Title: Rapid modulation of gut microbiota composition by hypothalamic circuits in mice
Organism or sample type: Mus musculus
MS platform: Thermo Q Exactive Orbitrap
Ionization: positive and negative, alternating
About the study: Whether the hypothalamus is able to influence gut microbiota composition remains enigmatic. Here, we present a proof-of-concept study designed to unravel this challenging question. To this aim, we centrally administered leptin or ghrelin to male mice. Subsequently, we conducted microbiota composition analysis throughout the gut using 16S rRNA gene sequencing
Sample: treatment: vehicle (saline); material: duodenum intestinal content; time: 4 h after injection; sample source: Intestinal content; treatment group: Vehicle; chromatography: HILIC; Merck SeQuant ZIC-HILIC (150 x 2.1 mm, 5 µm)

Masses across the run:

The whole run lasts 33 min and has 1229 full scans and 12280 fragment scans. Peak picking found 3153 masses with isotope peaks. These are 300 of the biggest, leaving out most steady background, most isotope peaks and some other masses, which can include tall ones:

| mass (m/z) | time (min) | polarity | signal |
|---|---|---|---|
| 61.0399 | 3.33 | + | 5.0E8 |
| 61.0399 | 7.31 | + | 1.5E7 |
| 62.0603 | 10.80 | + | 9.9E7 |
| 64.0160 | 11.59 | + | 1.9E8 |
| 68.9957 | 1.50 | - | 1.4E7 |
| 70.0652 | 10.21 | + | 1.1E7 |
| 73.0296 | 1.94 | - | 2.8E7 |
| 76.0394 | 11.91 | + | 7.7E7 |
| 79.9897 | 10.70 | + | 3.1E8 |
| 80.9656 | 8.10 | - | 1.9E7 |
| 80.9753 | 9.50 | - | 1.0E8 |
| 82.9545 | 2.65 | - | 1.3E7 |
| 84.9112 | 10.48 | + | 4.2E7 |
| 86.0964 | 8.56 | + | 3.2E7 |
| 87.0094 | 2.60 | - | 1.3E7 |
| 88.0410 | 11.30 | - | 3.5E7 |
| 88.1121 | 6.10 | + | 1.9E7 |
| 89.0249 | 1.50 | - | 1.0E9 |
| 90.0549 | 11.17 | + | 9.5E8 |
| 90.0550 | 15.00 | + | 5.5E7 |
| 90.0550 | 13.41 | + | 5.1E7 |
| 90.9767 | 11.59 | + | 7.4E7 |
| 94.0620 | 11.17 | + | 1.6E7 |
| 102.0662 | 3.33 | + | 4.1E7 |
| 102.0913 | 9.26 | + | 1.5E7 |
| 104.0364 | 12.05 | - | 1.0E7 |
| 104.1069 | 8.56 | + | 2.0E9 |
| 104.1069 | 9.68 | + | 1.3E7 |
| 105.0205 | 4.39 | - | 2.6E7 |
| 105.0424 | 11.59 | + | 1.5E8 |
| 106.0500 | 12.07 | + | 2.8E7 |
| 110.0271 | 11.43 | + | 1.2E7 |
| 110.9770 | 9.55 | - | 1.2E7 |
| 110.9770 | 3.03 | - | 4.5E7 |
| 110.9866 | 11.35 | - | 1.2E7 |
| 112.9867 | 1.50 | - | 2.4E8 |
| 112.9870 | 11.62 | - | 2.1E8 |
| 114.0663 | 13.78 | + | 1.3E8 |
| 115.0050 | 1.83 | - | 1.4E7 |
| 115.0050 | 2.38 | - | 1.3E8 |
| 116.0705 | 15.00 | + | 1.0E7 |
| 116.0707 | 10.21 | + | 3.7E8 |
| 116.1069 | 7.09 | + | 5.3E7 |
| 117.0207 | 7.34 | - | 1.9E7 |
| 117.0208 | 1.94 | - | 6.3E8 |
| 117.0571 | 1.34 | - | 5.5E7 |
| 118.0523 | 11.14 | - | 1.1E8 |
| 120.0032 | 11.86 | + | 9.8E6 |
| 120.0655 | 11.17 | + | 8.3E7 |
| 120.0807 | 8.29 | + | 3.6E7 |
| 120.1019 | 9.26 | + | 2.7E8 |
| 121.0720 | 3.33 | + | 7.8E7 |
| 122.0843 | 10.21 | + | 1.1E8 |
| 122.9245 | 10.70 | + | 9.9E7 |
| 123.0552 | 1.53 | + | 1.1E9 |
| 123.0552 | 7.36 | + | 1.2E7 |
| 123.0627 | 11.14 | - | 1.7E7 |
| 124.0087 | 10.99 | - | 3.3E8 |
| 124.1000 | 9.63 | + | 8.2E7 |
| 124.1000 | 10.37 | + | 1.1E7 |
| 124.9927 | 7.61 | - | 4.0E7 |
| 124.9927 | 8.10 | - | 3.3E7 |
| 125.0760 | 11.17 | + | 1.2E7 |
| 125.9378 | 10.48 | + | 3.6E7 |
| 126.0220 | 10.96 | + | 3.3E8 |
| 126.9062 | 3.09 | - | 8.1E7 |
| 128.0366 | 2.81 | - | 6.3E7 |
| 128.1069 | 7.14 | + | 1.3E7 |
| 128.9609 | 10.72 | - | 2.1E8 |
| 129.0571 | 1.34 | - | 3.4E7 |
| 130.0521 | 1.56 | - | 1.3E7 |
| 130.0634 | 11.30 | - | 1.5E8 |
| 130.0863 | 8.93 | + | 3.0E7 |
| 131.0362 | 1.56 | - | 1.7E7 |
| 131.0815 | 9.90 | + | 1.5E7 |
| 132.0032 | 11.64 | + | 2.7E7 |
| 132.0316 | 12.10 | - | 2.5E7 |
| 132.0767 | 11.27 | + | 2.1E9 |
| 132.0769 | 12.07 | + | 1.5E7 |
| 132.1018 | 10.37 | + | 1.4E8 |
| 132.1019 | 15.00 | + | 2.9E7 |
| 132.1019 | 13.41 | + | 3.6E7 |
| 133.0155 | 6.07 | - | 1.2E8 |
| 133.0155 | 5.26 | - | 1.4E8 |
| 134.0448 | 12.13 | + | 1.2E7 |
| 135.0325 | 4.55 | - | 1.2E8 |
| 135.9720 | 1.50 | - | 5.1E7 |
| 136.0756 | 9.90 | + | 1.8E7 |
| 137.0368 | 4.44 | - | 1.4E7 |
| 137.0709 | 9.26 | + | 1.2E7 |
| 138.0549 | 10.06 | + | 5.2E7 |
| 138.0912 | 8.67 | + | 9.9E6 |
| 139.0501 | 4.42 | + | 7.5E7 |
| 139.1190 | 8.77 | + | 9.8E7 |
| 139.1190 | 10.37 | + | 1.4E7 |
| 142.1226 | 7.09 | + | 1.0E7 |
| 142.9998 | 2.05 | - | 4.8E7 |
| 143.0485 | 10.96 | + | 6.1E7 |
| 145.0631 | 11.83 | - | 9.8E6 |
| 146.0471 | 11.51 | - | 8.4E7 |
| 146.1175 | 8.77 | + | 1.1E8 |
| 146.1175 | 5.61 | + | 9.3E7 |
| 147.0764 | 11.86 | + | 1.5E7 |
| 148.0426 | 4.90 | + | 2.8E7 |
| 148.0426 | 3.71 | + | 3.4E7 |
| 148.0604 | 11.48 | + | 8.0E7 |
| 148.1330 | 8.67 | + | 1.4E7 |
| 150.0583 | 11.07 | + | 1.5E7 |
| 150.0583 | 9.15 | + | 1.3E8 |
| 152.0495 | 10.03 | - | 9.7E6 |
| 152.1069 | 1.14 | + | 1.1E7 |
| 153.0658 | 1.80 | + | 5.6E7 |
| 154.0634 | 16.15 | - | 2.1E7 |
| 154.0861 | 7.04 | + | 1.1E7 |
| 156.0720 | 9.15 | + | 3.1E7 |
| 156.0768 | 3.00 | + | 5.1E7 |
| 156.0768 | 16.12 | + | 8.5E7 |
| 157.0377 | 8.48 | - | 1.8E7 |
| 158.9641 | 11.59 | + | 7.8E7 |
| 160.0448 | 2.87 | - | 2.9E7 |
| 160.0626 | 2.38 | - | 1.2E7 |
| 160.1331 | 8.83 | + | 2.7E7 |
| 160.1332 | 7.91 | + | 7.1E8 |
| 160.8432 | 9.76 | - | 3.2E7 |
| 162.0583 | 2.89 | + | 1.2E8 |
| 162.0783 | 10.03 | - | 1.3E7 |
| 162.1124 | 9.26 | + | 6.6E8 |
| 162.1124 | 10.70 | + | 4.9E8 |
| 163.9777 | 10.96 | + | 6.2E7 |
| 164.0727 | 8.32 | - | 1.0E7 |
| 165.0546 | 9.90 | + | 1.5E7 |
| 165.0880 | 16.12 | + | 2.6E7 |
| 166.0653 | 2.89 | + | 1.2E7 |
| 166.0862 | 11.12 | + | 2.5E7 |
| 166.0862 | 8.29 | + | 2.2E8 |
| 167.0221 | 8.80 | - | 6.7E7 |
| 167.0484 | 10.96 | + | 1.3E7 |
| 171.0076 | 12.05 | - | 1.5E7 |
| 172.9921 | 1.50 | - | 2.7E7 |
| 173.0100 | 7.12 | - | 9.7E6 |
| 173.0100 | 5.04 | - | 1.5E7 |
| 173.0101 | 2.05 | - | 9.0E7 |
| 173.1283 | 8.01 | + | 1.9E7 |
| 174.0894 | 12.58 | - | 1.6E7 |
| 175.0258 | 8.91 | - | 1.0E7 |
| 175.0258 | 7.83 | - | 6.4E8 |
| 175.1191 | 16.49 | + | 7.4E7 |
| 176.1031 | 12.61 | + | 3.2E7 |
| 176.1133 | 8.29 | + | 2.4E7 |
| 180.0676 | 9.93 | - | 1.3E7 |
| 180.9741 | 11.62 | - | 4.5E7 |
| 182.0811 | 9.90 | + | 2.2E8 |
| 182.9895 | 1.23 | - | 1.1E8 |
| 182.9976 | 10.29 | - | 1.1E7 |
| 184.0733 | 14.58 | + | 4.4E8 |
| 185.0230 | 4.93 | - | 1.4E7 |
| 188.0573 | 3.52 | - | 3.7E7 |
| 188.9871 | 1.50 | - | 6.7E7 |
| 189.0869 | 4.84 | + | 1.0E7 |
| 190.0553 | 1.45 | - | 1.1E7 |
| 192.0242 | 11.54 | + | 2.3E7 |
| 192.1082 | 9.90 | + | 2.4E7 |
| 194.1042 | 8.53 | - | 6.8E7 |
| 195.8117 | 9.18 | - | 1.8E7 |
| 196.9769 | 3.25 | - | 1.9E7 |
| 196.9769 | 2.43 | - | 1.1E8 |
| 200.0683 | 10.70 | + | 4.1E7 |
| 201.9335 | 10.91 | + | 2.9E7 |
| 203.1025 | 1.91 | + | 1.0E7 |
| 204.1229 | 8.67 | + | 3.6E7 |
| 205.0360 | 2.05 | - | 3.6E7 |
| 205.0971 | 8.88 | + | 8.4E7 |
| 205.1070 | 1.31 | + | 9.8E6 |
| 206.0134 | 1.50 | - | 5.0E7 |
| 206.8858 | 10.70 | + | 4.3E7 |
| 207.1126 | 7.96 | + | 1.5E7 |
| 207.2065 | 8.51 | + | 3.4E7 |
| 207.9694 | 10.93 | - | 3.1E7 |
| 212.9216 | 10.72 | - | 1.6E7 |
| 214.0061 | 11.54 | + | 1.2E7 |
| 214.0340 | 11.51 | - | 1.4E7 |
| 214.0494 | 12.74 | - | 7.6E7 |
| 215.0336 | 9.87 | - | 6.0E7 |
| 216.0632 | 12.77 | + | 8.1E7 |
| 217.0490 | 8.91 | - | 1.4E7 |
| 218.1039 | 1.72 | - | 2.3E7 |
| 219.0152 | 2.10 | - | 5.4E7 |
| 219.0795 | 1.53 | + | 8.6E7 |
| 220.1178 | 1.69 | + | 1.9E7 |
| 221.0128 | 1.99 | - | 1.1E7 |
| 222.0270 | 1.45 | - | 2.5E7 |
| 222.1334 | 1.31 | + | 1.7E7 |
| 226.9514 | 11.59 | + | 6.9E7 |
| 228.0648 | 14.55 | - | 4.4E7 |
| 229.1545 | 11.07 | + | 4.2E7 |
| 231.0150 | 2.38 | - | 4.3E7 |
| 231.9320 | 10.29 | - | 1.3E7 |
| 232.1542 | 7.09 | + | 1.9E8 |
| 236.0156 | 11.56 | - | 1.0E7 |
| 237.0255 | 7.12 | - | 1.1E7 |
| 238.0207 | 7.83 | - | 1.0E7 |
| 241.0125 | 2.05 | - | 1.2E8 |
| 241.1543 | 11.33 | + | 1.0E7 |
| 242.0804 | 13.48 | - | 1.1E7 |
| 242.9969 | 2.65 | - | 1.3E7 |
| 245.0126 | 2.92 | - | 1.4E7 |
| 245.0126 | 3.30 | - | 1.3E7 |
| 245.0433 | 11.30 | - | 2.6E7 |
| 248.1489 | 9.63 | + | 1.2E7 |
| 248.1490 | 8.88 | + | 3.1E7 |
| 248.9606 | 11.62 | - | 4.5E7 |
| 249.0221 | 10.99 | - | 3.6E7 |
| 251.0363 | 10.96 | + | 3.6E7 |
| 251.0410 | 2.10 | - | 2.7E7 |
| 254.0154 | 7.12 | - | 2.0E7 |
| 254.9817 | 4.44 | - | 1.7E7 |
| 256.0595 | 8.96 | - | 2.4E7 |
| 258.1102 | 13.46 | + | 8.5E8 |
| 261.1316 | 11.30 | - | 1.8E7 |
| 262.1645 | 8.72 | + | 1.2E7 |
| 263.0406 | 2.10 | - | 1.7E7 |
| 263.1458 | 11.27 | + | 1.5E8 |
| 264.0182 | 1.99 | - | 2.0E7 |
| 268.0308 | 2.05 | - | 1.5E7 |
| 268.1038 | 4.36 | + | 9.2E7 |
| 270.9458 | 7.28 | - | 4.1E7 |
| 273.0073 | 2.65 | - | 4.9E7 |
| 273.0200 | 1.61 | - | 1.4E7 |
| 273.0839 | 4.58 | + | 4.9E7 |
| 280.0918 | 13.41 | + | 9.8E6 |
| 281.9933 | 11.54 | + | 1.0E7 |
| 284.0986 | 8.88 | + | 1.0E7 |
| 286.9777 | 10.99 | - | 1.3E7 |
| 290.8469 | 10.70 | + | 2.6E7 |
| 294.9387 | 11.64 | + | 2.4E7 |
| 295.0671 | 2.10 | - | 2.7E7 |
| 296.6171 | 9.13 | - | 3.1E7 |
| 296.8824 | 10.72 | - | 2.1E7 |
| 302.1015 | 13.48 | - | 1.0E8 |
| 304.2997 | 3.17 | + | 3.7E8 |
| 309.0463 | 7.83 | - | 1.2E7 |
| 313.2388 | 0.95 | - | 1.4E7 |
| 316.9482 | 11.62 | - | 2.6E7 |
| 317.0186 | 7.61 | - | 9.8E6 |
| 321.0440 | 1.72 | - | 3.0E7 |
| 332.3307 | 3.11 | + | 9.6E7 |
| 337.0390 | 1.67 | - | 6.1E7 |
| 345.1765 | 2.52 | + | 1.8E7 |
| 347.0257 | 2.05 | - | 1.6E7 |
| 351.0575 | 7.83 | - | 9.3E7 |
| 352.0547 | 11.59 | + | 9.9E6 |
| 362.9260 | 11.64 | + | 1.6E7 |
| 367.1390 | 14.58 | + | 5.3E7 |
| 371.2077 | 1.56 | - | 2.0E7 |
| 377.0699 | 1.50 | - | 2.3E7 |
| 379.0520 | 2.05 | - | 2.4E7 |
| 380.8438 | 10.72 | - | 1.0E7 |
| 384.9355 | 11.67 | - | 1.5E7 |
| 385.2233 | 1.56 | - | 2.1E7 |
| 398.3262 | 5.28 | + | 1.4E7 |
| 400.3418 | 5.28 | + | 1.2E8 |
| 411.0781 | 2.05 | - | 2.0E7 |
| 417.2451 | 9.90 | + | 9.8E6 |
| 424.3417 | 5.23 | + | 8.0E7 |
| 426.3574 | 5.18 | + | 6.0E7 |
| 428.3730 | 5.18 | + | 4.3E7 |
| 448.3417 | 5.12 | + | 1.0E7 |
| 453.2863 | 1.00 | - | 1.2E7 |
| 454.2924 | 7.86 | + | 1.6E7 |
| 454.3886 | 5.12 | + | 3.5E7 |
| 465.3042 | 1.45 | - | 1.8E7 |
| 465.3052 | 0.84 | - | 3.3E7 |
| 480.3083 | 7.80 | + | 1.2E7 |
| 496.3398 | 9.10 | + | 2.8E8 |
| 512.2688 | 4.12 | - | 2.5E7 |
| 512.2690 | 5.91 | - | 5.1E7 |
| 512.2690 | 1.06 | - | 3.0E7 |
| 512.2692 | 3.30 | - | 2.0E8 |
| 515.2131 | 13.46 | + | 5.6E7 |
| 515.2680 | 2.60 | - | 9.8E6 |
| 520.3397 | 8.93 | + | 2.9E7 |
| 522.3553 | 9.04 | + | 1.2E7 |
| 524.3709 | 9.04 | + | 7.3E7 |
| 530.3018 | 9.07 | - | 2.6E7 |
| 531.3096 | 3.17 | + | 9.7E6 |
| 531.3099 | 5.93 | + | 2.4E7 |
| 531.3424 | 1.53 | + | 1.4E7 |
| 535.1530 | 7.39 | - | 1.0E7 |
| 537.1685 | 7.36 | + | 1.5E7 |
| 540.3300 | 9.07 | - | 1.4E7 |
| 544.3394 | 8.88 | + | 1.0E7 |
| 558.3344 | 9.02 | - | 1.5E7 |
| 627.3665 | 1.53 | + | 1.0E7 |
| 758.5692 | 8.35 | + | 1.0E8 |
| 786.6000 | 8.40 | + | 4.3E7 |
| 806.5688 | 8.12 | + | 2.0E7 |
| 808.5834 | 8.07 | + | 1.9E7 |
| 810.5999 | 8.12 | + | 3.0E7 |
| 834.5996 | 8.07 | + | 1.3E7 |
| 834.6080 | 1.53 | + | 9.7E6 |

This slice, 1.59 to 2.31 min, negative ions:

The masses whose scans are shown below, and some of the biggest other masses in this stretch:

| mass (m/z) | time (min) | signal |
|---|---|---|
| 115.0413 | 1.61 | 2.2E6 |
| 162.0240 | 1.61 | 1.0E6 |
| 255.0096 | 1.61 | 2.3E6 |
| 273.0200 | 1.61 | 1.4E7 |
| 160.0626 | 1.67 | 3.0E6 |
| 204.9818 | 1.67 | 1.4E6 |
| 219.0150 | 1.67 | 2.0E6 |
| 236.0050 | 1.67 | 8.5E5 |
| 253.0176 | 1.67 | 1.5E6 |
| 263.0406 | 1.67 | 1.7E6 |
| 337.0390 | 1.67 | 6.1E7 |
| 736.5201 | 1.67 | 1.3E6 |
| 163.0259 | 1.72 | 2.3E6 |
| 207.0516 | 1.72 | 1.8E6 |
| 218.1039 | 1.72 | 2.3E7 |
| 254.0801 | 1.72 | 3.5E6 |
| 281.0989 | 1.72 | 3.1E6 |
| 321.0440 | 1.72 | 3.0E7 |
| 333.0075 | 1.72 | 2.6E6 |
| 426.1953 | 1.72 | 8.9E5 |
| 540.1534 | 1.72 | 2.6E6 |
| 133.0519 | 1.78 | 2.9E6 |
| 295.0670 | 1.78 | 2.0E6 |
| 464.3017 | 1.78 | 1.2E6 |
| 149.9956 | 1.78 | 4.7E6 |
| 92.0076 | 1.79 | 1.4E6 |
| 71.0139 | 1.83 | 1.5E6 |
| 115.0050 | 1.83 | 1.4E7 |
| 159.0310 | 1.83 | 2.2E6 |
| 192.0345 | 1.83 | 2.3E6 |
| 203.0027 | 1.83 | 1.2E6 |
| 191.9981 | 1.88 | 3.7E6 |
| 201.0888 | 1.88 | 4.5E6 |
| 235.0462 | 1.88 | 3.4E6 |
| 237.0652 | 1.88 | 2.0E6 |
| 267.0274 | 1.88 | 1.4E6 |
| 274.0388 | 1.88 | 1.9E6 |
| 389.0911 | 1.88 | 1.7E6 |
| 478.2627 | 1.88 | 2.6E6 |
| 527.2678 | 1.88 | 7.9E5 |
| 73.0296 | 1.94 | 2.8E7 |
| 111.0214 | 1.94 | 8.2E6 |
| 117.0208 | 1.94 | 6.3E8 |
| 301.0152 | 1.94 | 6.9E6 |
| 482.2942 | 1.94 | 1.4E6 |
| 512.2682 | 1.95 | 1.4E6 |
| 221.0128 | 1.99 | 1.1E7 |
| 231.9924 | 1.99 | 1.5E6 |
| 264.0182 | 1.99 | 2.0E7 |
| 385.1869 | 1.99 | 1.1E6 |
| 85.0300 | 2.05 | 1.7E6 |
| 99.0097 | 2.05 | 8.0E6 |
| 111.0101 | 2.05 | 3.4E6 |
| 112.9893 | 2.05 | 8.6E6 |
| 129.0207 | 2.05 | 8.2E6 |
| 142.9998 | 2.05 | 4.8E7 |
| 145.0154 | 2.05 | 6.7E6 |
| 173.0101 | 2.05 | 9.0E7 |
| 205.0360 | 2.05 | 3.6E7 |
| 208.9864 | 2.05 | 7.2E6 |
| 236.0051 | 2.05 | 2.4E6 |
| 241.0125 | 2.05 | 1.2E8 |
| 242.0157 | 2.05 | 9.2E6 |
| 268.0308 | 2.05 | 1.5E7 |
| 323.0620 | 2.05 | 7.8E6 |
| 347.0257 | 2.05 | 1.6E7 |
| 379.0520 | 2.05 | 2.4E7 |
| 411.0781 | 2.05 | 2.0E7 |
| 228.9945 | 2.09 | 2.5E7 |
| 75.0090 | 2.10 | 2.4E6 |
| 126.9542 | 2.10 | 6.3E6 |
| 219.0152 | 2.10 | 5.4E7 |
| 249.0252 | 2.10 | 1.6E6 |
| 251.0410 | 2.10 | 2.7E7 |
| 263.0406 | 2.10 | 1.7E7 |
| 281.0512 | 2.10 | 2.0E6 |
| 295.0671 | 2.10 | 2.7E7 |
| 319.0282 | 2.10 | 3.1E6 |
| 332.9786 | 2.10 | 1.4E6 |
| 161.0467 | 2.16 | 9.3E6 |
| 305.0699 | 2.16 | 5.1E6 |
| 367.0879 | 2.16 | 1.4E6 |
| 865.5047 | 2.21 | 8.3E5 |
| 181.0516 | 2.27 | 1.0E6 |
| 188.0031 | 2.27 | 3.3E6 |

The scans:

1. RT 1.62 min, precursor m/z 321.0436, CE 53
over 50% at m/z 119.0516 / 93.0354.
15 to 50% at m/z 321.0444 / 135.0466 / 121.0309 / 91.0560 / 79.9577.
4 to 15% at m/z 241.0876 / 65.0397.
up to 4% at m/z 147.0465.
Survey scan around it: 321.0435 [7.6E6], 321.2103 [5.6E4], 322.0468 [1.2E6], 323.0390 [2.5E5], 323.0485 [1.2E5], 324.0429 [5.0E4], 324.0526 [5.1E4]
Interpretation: Precursor loses SO3 to 241.0876. Fragment formulas: 93.0354 C6H5O-, 91.0560 C7H7-. Ion formula C15H13O6S-; adduct and structure open.

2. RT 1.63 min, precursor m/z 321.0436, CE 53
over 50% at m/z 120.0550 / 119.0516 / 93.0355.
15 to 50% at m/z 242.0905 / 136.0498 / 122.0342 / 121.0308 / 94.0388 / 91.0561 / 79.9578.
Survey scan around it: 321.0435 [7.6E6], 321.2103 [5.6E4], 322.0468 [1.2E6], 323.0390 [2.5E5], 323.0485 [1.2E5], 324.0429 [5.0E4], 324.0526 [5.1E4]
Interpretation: Ion C15H13O6S-, likely [M-H]- of C15H14O6S; structure open.

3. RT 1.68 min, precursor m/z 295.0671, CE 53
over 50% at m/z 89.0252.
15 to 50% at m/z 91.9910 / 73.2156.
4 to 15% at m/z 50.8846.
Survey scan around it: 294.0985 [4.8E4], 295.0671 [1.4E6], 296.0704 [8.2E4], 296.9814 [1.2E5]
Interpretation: Tentative composition C10H15O10-. Estimated probability 0.87.

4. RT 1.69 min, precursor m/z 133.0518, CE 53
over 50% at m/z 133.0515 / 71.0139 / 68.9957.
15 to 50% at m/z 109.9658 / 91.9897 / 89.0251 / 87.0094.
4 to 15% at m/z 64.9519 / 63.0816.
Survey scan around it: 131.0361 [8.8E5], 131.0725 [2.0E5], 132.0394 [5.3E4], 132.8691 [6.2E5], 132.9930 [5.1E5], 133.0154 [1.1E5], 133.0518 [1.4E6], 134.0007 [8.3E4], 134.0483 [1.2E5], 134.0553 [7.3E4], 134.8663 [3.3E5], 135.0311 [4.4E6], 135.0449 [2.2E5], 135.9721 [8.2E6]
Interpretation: Precursor loses C2H6O to 87.0094. Low-mass fragments fit 71.0139 C3H3O2-.

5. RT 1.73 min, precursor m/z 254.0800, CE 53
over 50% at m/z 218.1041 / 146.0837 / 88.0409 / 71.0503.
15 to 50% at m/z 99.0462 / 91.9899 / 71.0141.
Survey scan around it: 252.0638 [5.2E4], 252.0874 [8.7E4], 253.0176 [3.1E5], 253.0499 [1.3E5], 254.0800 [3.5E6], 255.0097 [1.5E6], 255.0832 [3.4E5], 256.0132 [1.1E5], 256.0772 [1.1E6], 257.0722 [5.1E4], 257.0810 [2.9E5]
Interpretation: Precursor loses HCl to 218.1041. Likely pantothenic acid, CC(C)(CO)C(O)C(=O)NCCC(=O)O (C9H17NO5, [M+Cl]-). Estimated probability 0.86. Class: Organooxygen compounds.
Chance of each structure for C9H17NO5 [M+Cl]-:
- pantothenic acid, CC(C)(CO)C(O)C(=O)NCCC(=O)O, p=86%
- something else, p=14%

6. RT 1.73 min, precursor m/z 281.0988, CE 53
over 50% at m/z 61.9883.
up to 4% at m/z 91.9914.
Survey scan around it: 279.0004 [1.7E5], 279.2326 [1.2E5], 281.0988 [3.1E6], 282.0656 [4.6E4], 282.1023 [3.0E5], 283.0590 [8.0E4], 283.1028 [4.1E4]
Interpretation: Comes out with scan 5, and together they fit one molecule, C9H17NO5, as [M+Cl]- there and [M+NO3]- here. So this ion is probably C9H17N2O8-.

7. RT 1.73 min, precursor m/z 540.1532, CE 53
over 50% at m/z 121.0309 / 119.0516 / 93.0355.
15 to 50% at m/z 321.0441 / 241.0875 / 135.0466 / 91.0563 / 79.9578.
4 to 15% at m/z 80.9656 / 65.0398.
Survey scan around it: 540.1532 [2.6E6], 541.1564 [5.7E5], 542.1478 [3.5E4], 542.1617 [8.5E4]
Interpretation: Low-mass fragments fit 65.0398 C5H5-.

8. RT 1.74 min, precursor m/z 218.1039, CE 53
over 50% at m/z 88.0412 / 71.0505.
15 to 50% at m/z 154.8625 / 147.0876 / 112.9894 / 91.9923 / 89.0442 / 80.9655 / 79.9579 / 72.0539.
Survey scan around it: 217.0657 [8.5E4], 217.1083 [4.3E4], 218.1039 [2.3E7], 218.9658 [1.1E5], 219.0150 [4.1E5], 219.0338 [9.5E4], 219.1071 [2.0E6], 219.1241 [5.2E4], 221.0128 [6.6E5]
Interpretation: Comes out with scan 5, and together they fit one molecule, C9H17NO5, as [M+Cl]- there and [M-H]- here. So this ion is probably C9H16NO5-.

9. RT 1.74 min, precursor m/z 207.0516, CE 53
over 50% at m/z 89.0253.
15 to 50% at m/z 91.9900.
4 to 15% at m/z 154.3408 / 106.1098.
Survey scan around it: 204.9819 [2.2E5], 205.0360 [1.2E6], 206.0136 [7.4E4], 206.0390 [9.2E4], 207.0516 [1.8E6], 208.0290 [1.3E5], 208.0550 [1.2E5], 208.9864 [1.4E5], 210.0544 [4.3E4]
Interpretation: Tentative composition C7H11O7-. A better scan would help confirm this. Estimated probability 0.85.

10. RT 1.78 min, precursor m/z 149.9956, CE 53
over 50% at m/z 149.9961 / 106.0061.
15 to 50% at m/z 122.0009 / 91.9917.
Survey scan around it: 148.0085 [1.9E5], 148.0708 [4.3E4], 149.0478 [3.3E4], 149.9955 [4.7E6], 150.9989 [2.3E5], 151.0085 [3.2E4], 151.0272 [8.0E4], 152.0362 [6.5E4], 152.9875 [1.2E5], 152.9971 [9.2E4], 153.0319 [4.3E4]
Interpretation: Precursor loses CO to 122.0009, CO2 to 106.0061. Tentative composition C3H5NO4P-. Estimated probability 0.61.

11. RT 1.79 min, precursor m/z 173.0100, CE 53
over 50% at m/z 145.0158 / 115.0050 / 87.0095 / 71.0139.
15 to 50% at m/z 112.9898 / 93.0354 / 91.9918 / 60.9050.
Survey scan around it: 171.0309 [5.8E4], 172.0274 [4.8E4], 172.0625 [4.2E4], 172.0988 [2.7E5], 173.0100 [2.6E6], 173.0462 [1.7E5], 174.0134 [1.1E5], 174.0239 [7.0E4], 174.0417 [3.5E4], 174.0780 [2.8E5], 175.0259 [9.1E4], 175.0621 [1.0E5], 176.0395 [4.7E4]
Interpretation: Precursor loses CO to 145.0158, C2H4O2 to 112.9898, C3H2O3 to 87.0095. Fragments: 87.0095 C3H3O3-, 71.0139 C3H3O2-. Ion formula C6H5O6-; adduct and structure open.

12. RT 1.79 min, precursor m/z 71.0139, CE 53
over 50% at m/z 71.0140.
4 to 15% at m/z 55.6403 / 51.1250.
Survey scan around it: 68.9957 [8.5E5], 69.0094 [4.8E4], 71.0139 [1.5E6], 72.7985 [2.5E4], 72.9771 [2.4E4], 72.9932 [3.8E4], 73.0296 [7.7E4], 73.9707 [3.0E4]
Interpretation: Ion formula C3H3O2-; adduct and structure open. A better scan would help confirm this.

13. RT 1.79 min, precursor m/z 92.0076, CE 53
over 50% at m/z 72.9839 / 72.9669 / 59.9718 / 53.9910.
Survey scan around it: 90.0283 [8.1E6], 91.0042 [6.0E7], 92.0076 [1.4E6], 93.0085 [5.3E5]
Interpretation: Likely inorganic or metal-containing ion. Estimated probability 0.65.

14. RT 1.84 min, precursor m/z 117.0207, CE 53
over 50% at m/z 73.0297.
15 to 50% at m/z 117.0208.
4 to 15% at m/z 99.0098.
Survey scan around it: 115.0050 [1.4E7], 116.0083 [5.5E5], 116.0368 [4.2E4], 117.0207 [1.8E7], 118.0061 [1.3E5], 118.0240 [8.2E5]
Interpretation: Likely inorganic or metal-containing ion. A better scan would help confirm this. Estimated probability 0.78.

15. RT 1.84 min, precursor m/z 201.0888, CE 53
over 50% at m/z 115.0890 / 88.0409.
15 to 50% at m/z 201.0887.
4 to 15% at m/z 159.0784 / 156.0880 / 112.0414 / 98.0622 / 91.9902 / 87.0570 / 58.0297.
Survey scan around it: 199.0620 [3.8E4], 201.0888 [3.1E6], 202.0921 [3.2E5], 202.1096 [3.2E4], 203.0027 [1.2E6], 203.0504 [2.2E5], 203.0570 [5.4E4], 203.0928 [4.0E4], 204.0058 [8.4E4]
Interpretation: Precursor loses C3H2O3 to 115.0890. Assigned ions: 159.0784 C6H11N2O3-, 112.0414 C5H6NO2-, 98.0622 C5H8NO-, 88.0409 C3H6NO2-, 87.0570 C3H7N2O-, 58.0297 C2H4NO-. [M-H]- of C8H14N2O4; probably 2-[[(2S)-2-acetamidopropanoyl]amino]propanoic acid, CC(=O)NC(C)C(=O)NC(C)C(=O)O or a near isomer. Estimated probability 0.72. Class: Carboxylic acids and derivatives.

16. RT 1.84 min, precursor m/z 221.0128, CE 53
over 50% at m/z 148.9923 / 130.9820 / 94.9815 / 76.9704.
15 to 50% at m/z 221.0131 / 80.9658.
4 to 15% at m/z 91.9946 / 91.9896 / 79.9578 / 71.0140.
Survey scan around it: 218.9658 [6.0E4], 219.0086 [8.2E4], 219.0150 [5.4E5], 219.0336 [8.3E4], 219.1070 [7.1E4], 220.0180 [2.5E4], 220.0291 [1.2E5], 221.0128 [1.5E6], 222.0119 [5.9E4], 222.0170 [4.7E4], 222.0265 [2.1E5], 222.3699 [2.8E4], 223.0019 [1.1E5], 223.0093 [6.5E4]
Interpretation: Likely inorganic or metal-containing ion. Estimated probability 0.80.

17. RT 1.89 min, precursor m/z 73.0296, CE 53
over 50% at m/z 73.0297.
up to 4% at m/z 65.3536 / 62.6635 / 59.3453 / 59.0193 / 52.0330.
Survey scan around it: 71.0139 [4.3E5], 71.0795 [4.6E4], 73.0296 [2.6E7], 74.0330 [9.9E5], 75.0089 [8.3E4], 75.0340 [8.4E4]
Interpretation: Ion formula C3H5O2-; adduct and structure open. A better scan would help confirm this.

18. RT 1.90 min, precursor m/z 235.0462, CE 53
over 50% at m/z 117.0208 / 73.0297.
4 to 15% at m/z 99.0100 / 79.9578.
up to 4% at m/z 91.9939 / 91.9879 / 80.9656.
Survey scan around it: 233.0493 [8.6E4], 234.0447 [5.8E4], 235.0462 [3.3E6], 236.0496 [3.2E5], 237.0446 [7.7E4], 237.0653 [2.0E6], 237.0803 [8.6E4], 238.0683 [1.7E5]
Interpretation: Ion formula C8H11O8-; adduct and structure open. Estimated probability 0.98.

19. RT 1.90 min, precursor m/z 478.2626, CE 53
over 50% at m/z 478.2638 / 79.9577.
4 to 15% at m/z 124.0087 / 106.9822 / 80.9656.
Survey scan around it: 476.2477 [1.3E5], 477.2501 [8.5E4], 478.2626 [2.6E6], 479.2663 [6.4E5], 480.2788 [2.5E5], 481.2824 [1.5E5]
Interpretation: Candidate ion formulas, none certain: C26H40NO5S-, score 0.14.

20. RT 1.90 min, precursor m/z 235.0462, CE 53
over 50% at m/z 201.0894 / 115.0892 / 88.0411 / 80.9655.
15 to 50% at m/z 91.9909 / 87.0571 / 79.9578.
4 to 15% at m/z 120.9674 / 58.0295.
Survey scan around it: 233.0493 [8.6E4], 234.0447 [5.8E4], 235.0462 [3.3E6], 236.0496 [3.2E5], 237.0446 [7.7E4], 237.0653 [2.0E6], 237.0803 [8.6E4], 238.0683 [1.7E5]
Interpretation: Ion formula C8H11O8-; adduct and structure open. A better scan would help confirm this. Much of the strong signal is not assigned to this ion.

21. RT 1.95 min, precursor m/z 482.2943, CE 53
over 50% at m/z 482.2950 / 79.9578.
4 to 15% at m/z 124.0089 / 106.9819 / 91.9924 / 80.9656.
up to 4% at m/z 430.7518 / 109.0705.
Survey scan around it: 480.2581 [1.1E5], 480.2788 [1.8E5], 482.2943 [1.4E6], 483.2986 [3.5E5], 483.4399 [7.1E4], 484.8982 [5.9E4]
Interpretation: Fragments: 106.9819 C2H3O3S-, 80.9656 HO3S-. Ion C26H44NO5S-, likely [M-H]- of C26H45NO5S; structure open. Estimated probability 0.99. Class: Steroids and steroid derivatives.
Chance of each structure for C26H45NO5S [M-H]-:
- CC(CCC(=O)O)C1CCC2C3CCC4CC(NCCS(=O)(=O)O)CCC4(C)C3CCC12C, p=16%
- CC(CCC(=O)NCCS(=O)(=O)O)C1CCC2C3C(O)CC4CCCCC4(C)C3CCC12C, p=12%
- Taurolithocholic acid, CC(CCC(=O)NCCS(=O)(=O)O)C1CCC2C3CCC4CC(O)CCC4(C)C3CCC12C, p=5%
- something else, p=67%

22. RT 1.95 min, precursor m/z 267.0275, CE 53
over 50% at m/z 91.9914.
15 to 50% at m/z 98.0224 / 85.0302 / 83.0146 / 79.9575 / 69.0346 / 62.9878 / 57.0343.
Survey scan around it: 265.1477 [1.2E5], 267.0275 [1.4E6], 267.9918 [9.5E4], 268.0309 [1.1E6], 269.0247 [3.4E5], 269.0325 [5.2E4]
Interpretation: Low-mass fragments fit 69.0346 C4H5O-, 57.0343 C3H5O-.

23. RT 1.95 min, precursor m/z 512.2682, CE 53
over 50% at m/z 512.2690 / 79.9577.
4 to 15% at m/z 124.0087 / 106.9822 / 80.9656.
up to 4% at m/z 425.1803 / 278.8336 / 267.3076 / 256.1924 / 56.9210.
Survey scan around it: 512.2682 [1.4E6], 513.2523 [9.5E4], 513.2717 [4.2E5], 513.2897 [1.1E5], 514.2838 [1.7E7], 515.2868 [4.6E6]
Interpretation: Ion C26H42NO7S-, likely [M-H]- of C26H43NO7S; structure open. Estimated probability 0.98. Class: Steroids and steroid derivatives.
Chance of each structure for C26H43NO7S [M-H]-:
- CC(C=CC(=O)NCCS(=O)(=O)O)C1CCC2C3C(O)C(O)C4CC(O)CCC4(C)C3CCC12C, p=9%
- CC(CCC(=O)NCCS(=O)(=O)O)C1CCC2C3C(O)C=C4CC(O)CCC4(C)C3CC(O)C12C (in silico), p=4%
- something else, p=87%

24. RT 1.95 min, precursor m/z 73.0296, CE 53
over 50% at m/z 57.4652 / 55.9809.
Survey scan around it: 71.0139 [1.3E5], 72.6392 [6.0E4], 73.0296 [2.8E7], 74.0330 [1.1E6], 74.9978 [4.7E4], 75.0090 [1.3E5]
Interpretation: Tentative composition C3H5O2-. A better scan would help confirm this. Much of the strong signal is not assigned to this ion.

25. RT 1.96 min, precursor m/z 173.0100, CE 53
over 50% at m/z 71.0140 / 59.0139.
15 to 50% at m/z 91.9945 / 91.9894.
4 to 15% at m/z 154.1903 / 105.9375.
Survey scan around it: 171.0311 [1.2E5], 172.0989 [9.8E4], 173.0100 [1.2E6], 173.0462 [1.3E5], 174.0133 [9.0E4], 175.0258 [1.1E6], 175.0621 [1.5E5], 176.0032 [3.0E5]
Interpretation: Low-mass fragments fit 71.0140 C3H3O2-, 59.0139 C2H3O2-.

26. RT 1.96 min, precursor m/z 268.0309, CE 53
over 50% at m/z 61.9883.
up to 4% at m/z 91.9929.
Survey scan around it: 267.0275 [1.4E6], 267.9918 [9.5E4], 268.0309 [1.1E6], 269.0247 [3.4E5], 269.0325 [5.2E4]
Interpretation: Candidate ion formulas, none certain: C7H10NO10-, score 0.89.

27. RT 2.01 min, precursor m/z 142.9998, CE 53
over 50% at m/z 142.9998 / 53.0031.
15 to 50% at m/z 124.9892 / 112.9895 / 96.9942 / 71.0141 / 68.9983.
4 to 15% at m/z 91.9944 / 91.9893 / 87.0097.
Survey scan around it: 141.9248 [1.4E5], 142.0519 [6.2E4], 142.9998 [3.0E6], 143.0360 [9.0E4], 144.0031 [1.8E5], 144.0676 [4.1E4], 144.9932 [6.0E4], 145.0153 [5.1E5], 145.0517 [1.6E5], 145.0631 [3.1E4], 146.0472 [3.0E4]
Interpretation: Precursor loses H2O to 124.9892, CH2O to 112.9895, CH2O2 to 96.9942, C2H2O3 to 68.9983. Low-mass fragments fit 71.0141 C3H3O2-.

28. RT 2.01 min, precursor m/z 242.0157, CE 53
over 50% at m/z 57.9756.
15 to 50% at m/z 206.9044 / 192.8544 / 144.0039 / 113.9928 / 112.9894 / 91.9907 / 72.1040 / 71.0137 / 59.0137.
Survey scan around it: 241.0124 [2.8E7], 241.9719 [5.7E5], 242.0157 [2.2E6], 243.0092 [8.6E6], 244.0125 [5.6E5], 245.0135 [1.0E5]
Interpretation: No annotation.

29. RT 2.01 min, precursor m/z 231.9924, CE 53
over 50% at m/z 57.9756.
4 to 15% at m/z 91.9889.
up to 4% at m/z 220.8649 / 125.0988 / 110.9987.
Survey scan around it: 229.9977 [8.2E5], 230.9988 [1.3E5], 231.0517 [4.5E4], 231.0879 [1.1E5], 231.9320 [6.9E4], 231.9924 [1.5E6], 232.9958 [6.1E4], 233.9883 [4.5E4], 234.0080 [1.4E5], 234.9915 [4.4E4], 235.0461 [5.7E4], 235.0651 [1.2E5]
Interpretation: Likely inorganic or metal-containing ion. Estimated probability 0.65.

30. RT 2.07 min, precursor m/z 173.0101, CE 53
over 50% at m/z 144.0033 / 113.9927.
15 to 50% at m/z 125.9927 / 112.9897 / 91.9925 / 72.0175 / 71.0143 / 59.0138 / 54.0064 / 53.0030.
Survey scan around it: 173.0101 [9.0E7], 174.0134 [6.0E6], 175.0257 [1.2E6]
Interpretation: Precursor loses C2H4O2 to 112.9897. Low-mass fragments fit 71.0143 C3H3O2-, 59.0138 C2H3O2-.

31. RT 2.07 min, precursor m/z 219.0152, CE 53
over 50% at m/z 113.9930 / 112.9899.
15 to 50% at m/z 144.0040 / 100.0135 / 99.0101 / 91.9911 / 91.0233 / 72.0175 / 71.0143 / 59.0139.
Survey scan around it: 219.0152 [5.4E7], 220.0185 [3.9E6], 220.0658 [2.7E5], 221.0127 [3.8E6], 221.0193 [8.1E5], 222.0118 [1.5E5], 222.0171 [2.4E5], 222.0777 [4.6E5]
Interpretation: Ion formula C7H7O8-; adduct and structure open. A better scan would help confirm this. Much of the strong signal is not assigned to this ion.

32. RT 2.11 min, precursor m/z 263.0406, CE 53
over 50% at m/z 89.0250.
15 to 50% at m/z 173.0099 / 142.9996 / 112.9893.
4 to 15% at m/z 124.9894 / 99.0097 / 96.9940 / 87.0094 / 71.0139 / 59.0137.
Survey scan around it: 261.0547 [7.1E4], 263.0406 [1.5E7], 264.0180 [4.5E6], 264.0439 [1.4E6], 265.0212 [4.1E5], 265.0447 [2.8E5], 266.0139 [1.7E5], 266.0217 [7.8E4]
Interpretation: Ion formula C9H11O9-; adduct and structure open. Estimated probability 0.96.
Chance of each structure for C9H12O9 [M-H]-:
- CC(O)C(=O)OC(O)(CO)C1OC(=O)C(O)=C1O, p=7%
- CC(O)C(=O)OC1(CO)OC(=O)C(CO)OC1=O, p=7%
- something else, p=86%

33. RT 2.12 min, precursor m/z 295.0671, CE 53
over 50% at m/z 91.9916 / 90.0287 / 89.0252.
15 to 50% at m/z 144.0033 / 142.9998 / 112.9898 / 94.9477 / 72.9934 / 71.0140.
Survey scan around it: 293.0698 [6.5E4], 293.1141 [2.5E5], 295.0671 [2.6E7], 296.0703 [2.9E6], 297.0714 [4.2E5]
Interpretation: Tentative composition C10H15O10-. A better scan would help confirm this.

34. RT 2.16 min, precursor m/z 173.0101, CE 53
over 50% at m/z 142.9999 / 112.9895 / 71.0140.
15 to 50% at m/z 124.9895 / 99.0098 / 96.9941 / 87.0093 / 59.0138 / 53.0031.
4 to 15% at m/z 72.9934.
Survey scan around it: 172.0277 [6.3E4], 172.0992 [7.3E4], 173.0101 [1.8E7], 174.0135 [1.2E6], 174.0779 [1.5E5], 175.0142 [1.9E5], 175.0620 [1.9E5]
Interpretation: Elutes with scan 31, and together they fit one molecule, C6H6O6, as [M+HCOO]- there and [M-H]- here. Without that clue: Precursor loses CH2O to 142.9999, C2H4O2 to 112.9895, C2H2O3 to 99.0098, C3H2O3 to 87.0093. Low-mass fragments fit 87.0093 C3H3O3-, 72.9934 C2HO3-, 71.0140 C3H3O2-, 59.0138 C2H3O2-.

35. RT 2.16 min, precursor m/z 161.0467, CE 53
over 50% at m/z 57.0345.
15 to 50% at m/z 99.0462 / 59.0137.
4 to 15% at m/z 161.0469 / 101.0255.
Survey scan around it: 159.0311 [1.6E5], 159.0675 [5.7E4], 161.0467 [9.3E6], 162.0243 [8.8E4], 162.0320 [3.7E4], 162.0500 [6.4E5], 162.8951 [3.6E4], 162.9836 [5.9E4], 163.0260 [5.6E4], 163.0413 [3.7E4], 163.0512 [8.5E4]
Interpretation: Assigned ions: 101.0255 C4H5O3-, 99.0462 C5H7O2-, 59.0137 C2H3O2-, 57.0345 C3H5O-. Ion formula C6H9O5-; adduct and structure open. Estimated probability 0.91.

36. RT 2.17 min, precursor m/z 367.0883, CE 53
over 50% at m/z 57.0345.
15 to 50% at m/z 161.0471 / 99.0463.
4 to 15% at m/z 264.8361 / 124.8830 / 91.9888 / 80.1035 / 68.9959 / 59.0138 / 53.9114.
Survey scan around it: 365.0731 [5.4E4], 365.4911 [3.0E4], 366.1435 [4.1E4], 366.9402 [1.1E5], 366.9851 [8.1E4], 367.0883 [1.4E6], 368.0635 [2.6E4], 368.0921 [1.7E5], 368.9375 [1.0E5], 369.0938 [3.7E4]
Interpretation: Low-mass fragments fit 59.0138 C2H3O2-, 57.0345 C3H5O-.

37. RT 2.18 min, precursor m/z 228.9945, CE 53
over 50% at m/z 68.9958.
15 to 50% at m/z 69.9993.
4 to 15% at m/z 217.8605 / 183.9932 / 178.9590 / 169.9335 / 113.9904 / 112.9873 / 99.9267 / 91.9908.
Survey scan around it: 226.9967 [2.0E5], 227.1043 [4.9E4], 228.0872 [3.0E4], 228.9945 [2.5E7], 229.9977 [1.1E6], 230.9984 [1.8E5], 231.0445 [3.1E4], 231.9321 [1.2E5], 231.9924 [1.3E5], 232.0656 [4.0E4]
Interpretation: Ion formula C4H3F6O4-; adduct and structure open. Estimated probability 0.97. Class: Organooxygen compounds. A better scan would help confirm this.

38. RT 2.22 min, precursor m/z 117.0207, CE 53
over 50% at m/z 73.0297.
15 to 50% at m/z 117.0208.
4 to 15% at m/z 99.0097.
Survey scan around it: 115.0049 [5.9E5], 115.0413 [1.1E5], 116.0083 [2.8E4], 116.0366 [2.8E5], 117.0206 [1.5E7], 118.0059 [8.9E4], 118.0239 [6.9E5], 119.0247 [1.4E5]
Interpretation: Tentative composition C5HN4-. This ion alone may not settle the call.

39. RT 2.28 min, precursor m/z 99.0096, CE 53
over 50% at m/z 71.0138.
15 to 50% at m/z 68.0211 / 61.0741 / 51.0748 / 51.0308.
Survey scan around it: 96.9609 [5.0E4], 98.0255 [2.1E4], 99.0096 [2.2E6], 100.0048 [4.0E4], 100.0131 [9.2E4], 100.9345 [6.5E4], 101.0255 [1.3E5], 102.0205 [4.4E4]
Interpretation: Precursor loses CO to 71.0138. Low-mass fragments fit 71.0138 C3H3O2-.

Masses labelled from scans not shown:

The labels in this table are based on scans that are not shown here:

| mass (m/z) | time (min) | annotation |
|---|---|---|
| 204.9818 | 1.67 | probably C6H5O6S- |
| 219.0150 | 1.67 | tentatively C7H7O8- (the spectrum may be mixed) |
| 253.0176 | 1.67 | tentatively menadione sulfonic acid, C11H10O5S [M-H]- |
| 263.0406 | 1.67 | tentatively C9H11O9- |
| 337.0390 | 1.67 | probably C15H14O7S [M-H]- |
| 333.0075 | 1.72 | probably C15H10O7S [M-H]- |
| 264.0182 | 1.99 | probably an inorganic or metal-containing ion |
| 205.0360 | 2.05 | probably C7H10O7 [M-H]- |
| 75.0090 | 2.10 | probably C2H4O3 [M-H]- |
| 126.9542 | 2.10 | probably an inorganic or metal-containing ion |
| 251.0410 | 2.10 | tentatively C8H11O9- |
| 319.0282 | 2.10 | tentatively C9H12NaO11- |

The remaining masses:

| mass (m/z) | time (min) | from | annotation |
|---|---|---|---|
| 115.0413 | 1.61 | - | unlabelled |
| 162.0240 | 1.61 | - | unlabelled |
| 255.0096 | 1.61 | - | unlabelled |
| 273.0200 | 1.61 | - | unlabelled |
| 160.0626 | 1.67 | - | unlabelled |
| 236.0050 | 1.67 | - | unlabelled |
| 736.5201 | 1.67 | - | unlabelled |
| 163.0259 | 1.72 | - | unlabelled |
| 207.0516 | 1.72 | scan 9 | tentatively C7H11O7- |
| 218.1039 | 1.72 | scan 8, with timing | probably [M-H]- of the molecule that gives 254.0801 (likely pantothenic acid) |
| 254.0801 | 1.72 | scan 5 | likely pantothenic acid, C9H17NO5 [M+Cl]- |
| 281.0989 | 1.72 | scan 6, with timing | probably [M+NO3]- of the molecule that gives 254.0801 (likely pantothenic acid) |
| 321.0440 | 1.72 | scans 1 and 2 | probably C15H14O6S [M-H]- |
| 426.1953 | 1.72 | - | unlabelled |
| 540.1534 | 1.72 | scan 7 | unlabelled |
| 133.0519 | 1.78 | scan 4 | unlabelled |
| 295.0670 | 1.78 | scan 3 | tentatively C10H15O10- |
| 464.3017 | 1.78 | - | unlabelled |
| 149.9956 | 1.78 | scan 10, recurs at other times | tentatively C3H5NO4P- (perhaps background, or a peak's tail) |
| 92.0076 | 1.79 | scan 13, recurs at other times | probably an inorganic or metal-containing ion (perhaps background, or a peak's tail) |
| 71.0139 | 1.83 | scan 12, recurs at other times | probably C3H3O2- (perhaps background, or a peak's tail) |
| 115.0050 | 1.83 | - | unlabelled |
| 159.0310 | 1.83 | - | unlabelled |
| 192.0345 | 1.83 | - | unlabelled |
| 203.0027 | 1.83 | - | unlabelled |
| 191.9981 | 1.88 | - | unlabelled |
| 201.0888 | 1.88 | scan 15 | likely 2-[[(2S)-2-acetamidopropanoyl]amino]propanoic acid or an isomer, C8H14N2O4 [M-H]- |
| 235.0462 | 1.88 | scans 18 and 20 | C8H11O8- |
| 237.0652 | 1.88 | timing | probably [M+Cl]- of the molecule that gives 201.0888 (C8H14N2O4) |
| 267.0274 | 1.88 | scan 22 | unlabelled |
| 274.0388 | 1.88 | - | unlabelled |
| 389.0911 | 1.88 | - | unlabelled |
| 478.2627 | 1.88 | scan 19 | unlabelled |
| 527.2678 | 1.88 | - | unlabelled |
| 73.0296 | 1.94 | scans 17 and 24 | probably C3H5O2- |
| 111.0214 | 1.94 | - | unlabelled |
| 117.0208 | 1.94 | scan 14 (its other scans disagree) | probably an inorganic or metal-containing ion |
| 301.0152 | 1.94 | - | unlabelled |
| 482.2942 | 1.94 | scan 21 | probably C26H45NO5S [M-H]- |
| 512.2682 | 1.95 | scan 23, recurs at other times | probably C26H43NO7S [M-H]- (perhaps background, or a peak's tail) |
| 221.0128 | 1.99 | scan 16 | probably an inorganic or metal-containing ion |
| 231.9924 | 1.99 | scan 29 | probably an inorganic or metal-containing ion |
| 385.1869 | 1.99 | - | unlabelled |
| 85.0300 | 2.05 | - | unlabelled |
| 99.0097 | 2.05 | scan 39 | unlabelled |
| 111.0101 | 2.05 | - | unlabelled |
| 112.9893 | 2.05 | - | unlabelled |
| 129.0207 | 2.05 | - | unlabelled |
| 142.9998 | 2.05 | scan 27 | unlabelled |
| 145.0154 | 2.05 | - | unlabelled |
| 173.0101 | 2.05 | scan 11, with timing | probably [M-H]- of the molecule that gives 219.0152 (C6H6O6) |
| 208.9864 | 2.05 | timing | probably [M+Cl]- of the molecule that gives 219.0152 (C6H6O6) |
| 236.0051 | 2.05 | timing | probably [M+NO3]- of the molecule that gives 219.0152 (C6H6O6) |
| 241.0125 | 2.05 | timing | probably [M+Cl]- of the molecule that gives 205.0360 (C7H10O7) |
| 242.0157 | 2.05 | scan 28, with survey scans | probably an isotope peak of 241.0125 |
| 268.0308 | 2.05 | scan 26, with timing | probably [M+NO3]- of the molecule that gives 205.0360 (C7H10O7) |
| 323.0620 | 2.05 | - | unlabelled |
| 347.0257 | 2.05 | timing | probably [2M-H]- of the molecule that gives 219.0152 (C6H6O6) |
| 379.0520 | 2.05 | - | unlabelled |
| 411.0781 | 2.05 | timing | probably [2M-H]- of the molecule that gives 205.0360 (C7H10O7) |
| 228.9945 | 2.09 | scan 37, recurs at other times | probably C4H3F6O4- (perhaps background, or a peak's tail) |
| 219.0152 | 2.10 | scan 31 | probably C7H7O8- (the spectrum may be mixed), which with 173.0101, 208.9864, 236.0051 and 347.0257 fits [M+HCOO]- of C6H6O6 |
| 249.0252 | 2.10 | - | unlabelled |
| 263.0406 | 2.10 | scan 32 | C9H11O9- |
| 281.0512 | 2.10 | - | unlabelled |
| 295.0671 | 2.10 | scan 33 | tentatively C10H15O10- |
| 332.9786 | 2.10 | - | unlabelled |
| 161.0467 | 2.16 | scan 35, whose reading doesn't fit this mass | unlabelled |
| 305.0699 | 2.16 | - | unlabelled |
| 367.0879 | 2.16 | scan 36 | unlabelled |
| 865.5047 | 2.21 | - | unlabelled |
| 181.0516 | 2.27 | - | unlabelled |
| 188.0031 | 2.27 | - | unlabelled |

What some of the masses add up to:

- At 1.72 min, 3 masses probably come from one molecule, likely pantothenic acid (C9H17NO5): 254.0801 [M+Cl]-, 218.1039 [M-H]- and 281.0989 [M+NO3]-.
- At 1.88 min, 2 masses probably come from one molecule, likely 2-[[(2S)-2-acetamidopropanoyl]amino]propanoic acid or an isomer (C8H14N2O4): 201.0888 [M-H]- and 237.0652 [M+Cl]-.
- At 2.05 min, 4 masses probably come from one molecule, C7H10O7: 205.0360 [M-H]-, 241.0125 [M+Cl]-, 268.0308 [M+NO3]- and 411.0781 [2M-H]-.
- At 2.10 min, 5 masses probably come from one molecule, C6H6O6: 219.0152 [M+HCOO]-, 173.0101 [M-H]-, 208.9864 [M+Cl]-, 236.0051 [M+NO3]- and 347.0257 [2M-H]-.